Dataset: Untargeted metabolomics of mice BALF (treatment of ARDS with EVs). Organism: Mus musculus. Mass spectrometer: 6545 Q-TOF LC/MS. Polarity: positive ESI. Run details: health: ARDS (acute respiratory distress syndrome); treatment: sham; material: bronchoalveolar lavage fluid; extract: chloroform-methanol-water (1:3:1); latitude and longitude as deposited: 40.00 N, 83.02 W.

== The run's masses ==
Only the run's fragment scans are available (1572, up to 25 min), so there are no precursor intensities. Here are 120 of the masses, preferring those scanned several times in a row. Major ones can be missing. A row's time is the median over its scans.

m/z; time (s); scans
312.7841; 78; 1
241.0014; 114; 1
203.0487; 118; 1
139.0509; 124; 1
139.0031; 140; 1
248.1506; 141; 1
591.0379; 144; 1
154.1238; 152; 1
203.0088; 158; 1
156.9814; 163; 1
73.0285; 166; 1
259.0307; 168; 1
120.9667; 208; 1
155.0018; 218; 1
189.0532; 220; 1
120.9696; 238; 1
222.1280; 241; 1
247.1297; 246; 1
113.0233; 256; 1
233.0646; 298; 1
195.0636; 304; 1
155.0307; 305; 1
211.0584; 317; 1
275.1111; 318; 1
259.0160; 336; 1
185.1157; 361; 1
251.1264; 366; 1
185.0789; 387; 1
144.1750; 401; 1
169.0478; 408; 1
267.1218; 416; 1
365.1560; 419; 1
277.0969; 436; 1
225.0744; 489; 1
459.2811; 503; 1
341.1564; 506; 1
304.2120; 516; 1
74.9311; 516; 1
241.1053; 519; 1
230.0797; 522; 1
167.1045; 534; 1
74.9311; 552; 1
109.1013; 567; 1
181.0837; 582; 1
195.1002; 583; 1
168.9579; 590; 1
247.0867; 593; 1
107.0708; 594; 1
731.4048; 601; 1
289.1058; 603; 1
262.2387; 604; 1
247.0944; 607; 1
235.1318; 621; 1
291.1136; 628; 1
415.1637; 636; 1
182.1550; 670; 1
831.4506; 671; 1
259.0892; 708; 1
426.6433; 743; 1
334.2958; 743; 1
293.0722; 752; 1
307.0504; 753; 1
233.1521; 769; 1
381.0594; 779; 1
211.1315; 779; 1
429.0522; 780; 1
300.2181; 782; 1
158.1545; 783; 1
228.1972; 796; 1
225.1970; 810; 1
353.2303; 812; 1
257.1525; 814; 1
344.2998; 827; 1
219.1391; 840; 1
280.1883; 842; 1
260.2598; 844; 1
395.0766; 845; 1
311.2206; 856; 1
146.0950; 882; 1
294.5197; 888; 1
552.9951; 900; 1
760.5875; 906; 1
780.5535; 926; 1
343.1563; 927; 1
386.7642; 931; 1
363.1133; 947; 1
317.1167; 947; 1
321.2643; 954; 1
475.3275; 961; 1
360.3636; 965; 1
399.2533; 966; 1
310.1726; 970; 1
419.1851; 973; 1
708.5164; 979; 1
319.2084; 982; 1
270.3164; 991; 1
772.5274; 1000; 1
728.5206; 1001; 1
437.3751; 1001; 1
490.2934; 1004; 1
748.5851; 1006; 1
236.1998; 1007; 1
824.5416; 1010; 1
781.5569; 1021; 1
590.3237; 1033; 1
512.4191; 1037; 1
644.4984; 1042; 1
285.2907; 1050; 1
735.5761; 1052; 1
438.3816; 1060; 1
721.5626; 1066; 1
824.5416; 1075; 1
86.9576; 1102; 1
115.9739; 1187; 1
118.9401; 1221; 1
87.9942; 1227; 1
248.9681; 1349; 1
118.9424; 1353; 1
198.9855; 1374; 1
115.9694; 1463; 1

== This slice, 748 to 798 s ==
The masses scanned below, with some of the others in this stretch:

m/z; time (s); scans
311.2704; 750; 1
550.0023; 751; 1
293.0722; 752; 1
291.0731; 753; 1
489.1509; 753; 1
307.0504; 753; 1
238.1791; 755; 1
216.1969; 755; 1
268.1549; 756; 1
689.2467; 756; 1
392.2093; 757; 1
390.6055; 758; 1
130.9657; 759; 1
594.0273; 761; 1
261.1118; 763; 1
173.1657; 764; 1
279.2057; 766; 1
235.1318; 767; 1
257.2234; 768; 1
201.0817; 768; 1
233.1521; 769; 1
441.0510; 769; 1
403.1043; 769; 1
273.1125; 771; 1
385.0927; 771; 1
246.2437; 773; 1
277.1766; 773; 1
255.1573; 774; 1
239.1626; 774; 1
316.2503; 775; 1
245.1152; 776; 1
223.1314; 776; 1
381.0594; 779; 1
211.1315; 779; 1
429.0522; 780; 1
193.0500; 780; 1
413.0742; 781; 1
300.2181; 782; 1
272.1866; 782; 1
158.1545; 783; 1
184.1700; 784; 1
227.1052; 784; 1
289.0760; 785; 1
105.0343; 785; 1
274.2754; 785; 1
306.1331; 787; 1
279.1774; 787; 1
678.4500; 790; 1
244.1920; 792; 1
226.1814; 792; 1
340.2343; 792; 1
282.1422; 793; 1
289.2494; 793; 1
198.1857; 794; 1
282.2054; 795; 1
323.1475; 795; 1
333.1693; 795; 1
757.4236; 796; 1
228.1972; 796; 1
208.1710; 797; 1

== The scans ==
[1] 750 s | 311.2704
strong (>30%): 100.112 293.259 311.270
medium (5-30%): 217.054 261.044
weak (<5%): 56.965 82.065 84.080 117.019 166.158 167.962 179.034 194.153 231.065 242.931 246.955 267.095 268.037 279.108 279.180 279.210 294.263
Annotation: Ion C18H35N2O2+, likely [M+H]+ of C18H34N2O2; structure open.
Peak assignments: 82.065: C5H8N+; 84.080: C5H10N+; 100.112: C6H14N+; 166.158: C11H20N+; 194.153: C12H20NO+; 293.259: C18H33N2O+; 311.270: C18H35N2O2+ precursor
Chance of each structure for C18H34N2O2 [M+H]+: CCCN1CC2(CCN(CCC(C)C)CC2)OC(C)(C)C1=O: 16%; CC(C)CCN1CCC2(CC1)CN(C(C)C)C(=O)C(C)(C)O2: 3%; something else: 81%

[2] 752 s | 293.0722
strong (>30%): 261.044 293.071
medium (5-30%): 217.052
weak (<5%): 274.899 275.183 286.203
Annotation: Ion C12H13N4O3S+, likely [M+H]+ of C12H12N4O3S; structure open.
Peak assignments: 261.044: C11H9N4O2S+; 293.071: C12H13N4O3S+ precursor

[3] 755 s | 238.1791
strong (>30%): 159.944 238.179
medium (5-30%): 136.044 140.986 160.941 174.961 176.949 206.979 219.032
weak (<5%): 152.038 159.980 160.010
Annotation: Composition C12H25NNaO2+; not identified further. This ion alone may not settle the call.

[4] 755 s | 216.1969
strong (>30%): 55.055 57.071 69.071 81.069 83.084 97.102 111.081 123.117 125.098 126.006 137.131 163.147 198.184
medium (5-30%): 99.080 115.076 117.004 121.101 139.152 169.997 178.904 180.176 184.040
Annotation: Ion C12H26NO2+, likely [M+H]+ of C12H25NO2; structure open.
Peak assignments: 55.055: C4H7+; 57.071: C4H9+; 69.071: C5H9+; 81.069: C6H9+; 97.102: C7H13+; 99.080: C6H11O+; 111.081: C7H11O+; 115.076: C6H11O2+; 121.101: C9H13+; 123.117: C9H15+; 180.176: C12H22N+

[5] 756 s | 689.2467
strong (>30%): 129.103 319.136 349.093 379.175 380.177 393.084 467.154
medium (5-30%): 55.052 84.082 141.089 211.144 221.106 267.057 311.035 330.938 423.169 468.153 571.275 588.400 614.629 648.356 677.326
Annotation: Ranked ion formulas (unconfirmed): C38H38N2NaO9+ 0.12.

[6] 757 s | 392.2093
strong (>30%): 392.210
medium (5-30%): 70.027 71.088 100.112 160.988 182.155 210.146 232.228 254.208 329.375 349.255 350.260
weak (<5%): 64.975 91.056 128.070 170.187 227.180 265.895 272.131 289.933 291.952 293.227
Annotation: No confident match or formula.

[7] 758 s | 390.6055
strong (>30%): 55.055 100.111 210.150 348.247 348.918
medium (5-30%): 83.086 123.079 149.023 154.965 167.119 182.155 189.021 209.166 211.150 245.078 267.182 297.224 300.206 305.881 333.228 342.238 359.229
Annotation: Not annotated.

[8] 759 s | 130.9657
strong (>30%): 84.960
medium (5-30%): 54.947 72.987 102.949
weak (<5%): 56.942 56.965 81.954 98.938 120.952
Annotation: Reads as inorganic or metal-containing ion.

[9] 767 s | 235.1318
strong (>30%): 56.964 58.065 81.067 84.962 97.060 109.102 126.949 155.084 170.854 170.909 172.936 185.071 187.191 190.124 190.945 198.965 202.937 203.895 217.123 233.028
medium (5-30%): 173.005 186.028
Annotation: Unknown.

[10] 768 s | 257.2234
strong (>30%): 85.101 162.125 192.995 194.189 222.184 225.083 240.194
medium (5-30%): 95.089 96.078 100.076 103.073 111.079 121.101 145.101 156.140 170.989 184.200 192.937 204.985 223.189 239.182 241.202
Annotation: No confident match or formula.

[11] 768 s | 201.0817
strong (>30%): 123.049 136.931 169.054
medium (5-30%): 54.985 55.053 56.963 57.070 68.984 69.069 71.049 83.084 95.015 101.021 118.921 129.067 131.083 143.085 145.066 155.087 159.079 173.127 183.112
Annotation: Precursor loses CH4O to 169.054.

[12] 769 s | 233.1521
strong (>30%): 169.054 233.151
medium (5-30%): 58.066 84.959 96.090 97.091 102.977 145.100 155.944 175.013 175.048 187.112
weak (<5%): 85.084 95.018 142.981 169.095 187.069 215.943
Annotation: Tentative composition C13H22NaO2+. This ion alone may not settle the call. Much of the strong signal is not assigned to this ion.

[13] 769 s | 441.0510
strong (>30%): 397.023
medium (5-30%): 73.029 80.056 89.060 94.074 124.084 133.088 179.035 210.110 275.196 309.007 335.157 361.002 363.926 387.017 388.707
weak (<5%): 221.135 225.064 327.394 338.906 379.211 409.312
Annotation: Unknown.

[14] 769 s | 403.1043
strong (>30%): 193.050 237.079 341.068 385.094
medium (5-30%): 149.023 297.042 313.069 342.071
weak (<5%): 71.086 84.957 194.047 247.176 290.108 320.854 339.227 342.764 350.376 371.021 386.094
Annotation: Tentatively O=C(O)c1ccc(C(=O)OCCOC(=O)c2ccc(C(=O)OCCO)cc2)cc1 (C20H18O9, [M+H]+).
Peak assignments: 149.023: C8H5O3+; 193.050: C10H9O4+; 297.042: C16H9O6+; 341.068: C18H13O7+; 385.094: C20H17O8+
Chance of each structure for C20H18O9 [M+H]+: O=C(O)c1ccc(C(=O)OCCOC(=O)c2ccc(C(=O)OCCO)cc2)cc1: 54%; O=C(O)c1ccc(C(=O)OCCOCCOC(=O)c2ccc(C(=O)O)cc2)cc1: 3%; something else: 43%

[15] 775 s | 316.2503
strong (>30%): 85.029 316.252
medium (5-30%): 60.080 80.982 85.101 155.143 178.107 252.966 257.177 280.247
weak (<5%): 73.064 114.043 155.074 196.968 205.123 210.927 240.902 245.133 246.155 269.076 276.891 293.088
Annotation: CAR 10:0, C17H33NO4, [M+H]+; acylcarnitine by its class-specific fragments.
Peak assignments: 85.029: C4H5O2+; 85.101: C6H13+; 155.143: C10H19O+; 178.107: C7H16NO4+; 257.177: C14H25O4+; 316.252: C17H34NO4+ precursor

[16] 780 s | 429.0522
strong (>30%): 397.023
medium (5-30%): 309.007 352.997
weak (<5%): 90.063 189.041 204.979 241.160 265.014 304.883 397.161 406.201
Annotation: Tentative composition C19H19Cl2O7+.
Peak assignments: 309.007: C15H11Cl2O3+; 352.997: C16H11Cl2O5+; 397.023: C18H15Cl2O6+

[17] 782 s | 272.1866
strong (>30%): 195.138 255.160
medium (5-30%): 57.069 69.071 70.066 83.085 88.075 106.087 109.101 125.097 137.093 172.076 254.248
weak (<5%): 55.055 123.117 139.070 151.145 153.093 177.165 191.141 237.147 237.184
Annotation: Composition C14H26NO4+; not identified further.
Peak assignments: 55.055: C4H7+; 57.069: C4H9+; 69.071: C5H9+; 83.085: C6H11+; 109.101: C8H13+; 123.117: C9H15+; 125.097: C8H13O+; 177.165: C13H21+; 195.138: C12H19O2+; 255.160: C14H23O4+

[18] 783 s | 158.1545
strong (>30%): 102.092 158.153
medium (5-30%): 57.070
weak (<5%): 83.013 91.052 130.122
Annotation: Ion C9H20NO+, likely [M+H]+ of C9H19NO; structure open.
Peak assignments: 57.070: C4H9+; 102.092: C5H12NO+; 158.153: C9H20NO+ precursor

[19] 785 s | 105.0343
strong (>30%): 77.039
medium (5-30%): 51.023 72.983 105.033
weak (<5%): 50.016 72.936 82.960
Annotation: Composition C7H5O+; not identified further.
Peak assignments: 51.023: C4H3+; 77.039: C6H5+; 105.033: C7H5O+ precursor

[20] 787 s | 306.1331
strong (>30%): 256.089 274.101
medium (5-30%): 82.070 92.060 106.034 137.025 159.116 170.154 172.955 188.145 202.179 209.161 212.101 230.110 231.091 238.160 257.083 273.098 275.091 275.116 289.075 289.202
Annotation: Tentative composition C14H21NNaO5+. Much of the strong signal is not assigned to this ion.

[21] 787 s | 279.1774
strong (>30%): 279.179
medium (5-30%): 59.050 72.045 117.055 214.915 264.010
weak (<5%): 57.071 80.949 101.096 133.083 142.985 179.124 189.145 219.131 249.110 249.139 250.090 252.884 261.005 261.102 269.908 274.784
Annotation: No confident match or formula.

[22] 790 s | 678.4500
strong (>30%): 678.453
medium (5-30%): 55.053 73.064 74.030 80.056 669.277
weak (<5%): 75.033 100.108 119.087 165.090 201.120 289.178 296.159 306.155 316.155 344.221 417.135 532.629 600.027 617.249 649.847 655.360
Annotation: Unknown.

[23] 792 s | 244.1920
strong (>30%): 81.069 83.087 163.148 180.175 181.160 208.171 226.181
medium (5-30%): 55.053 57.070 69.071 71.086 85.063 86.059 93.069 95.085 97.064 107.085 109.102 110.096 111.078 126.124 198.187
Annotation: Ion C13H26NO3+, likely [M+H]+ of C13H25NO3; structure open. Likely class: Fatty Acyls.
Peak assignments: 55.053: C4H7+; 57.070: C4H9+; 69.071: C5H9+; 71.086: C5H11+; 81.069: C6H9+; 86.059: C4H8NO+; 93.069: C7H9+; 107.085: C8H11+; 109.102: C8H13+; 110.096: C7H12N+; 163.148: C12H19+; 180.175: C12H22N+; 181.160: C12H21O+; 198.187: C12H24NO+; 208.171: C13H22NO+; 226.181: C13H24NO2+
Chance of each structure for C13H25NO3 [M+H]+: 13-amino-13-oxotridecanoic acid, NC(=O)CCCCCCCCCCCC(=O)O (in silico): 21%; something else: 79%

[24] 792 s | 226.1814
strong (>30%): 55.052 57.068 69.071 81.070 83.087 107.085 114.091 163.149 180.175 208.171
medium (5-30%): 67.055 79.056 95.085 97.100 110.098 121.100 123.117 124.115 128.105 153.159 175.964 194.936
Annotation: Elutes with scan 23, and together they fit one molecule, C13H25NO3, as [M+H]+ there and [M+H-H2O]+ here. So this ion is probably C13H24NO2+.
Peak assignments: 67.055: C5H7+; 69.071: C5H9+; 79.056: C6H7+; 81.070: C6H9+; 83.087: C6H11+; 107.085: C8H11+; 110.098: C7H12N+; 114.091: C6H12NO+; 123.117: C9H15+; 163.149: C12H19+; 180.175: C12H22N+; 208.171: C13H22NO+

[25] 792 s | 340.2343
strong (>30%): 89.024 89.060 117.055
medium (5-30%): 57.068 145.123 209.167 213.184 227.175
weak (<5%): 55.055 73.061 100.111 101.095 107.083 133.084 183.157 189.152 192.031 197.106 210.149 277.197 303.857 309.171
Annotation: Likely 2-[2-[2-(2-butoxyethoxy)ethoxy]ethoxy]ethyl ethyl carbonate, CCCCOCCOCCOCCOCCOC(=O)OCC (C15H30O7, [M+NH4]+).
Peak assignments: 55.055: C4H7+; 89.024: C3H5O3+; 89.060: C4H9O2+; 117.055: C5H9O3+ (*CCOC(=O)OCC); 145.123: C8H17O2+ (*CCOCCOCCCC); 210.149: C12H20NO2+
Chance of each structure for C15H30O7 [M+NH4]+: 2-[2-[2-(2-butoxyethoxy)ethoxy]ethoxy]ethyl ethyl carbonate, CCCCOCCOCCOCCOCCOC(=O)OCC: 72%; something else: 28%

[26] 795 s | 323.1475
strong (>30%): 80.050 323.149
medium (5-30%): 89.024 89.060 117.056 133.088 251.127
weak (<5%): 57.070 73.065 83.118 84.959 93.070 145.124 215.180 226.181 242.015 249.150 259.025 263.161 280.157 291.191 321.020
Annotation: No annotation.

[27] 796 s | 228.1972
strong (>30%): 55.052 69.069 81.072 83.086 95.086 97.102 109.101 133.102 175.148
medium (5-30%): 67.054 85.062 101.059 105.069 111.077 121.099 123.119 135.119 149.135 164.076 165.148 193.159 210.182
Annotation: Composition C13H26NO2+; not identified further.
Peak assignments: 67.054: C5H7+; 69.069: C5H9+; 83.086: C6H11+; 95.086: C7H11+; 97.102: C7H13+; 101.059: C5H9O2+; 105.069: C8H9+; 109.101: C8H13+; 133.102: C10H13+; 175.148: C13H19+; 193.159: C13H21O+

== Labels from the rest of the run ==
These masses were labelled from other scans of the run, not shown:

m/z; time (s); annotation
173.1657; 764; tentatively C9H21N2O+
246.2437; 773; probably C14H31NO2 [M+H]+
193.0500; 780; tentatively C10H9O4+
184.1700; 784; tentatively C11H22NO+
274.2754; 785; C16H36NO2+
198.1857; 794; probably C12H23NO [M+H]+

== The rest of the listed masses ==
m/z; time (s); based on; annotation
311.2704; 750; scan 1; probably C18H34N2O2 [M+H]+
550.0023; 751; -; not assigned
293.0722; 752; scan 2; probably C12H12N4O3S [M+H]+
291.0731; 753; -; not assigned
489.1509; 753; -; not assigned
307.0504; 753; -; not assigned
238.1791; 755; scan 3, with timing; probably [M+Na]+ of the molecule that gives 216.1969 (C12H25NO2)
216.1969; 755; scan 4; probably C12H25NO2 [M+H]+
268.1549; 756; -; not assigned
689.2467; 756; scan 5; not assigned
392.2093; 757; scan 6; not assigned
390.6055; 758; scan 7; not assigned
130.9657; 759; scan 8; probably an inorganic or metal-containing ion
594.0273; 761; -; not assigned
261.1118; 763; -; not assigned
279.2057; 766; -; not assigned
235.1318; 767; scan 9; not assigned
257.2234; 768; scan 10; not assigned
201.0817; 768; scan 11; not assigned
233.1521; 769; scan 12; tentatively C13H22NaO2+ (the spectrum may be mixed)
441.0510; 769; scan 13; not assigned
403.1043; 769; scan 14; tentatively O=C(O)c1ccc(C(=O)OCCOC(=O)c2ccc(C(=O)OCCO)cc2)cc1, C20H18O9 [M+H]+, usually a lab contaminant
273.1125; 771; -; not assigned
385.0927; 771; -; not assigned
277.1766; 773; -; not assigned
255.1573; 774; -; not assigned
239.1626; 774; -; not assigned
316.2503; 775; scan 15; CAR 10:0, C17H33NO4 [M+H]+
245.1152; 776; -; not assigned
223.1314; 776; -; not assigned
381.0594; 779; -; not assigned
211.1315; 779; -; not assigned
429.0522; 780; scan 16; tentatively C19H19Cl2O7+
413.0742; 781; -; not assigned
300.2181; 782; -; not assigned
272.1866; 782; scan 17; C14H26NO4+
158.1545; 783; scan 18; probably C9H19NO [M+H]+
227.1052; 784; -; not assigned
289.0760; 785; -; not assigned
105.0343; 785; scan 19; C7H5O+
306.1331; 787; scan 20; tentatively C14H21NNaO5+ (the spectrum may be mixed)
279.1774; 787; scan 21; not assigned
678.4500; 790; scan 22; not assigned
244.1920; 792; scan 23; probably C13H25NO3 [M+H]+
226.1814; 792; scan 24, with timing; probably [M+H-H2O]+ of the molecule that gives 244.1920 (C13H25NO3)
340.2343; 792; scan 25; likely 2-[2-[2-(2-butoxyethoxy)ethoxy]ethoxy]ethyl ethyl carbonate, C15H30O7 [M+NH4]+, usually a lab contaminant
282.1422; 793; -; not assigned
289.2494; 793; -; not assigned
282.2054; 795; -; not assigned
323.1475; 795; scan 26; not assigned
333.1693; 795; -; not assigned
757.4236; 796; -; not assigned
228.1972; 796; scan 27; C13H26NO2+
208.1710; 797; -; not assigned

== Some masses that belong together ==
- At 755 s, 2 masses probably come from one molecule, C12H25NO2: 216.1969 [M+H]+ and 238.1791 [M+Na]+.
- At 792 s, 2 masses probably come from one molecule, C13H25NO3: 244.1920 [M+H]+ and 226.1814 [M+H-H2O]+.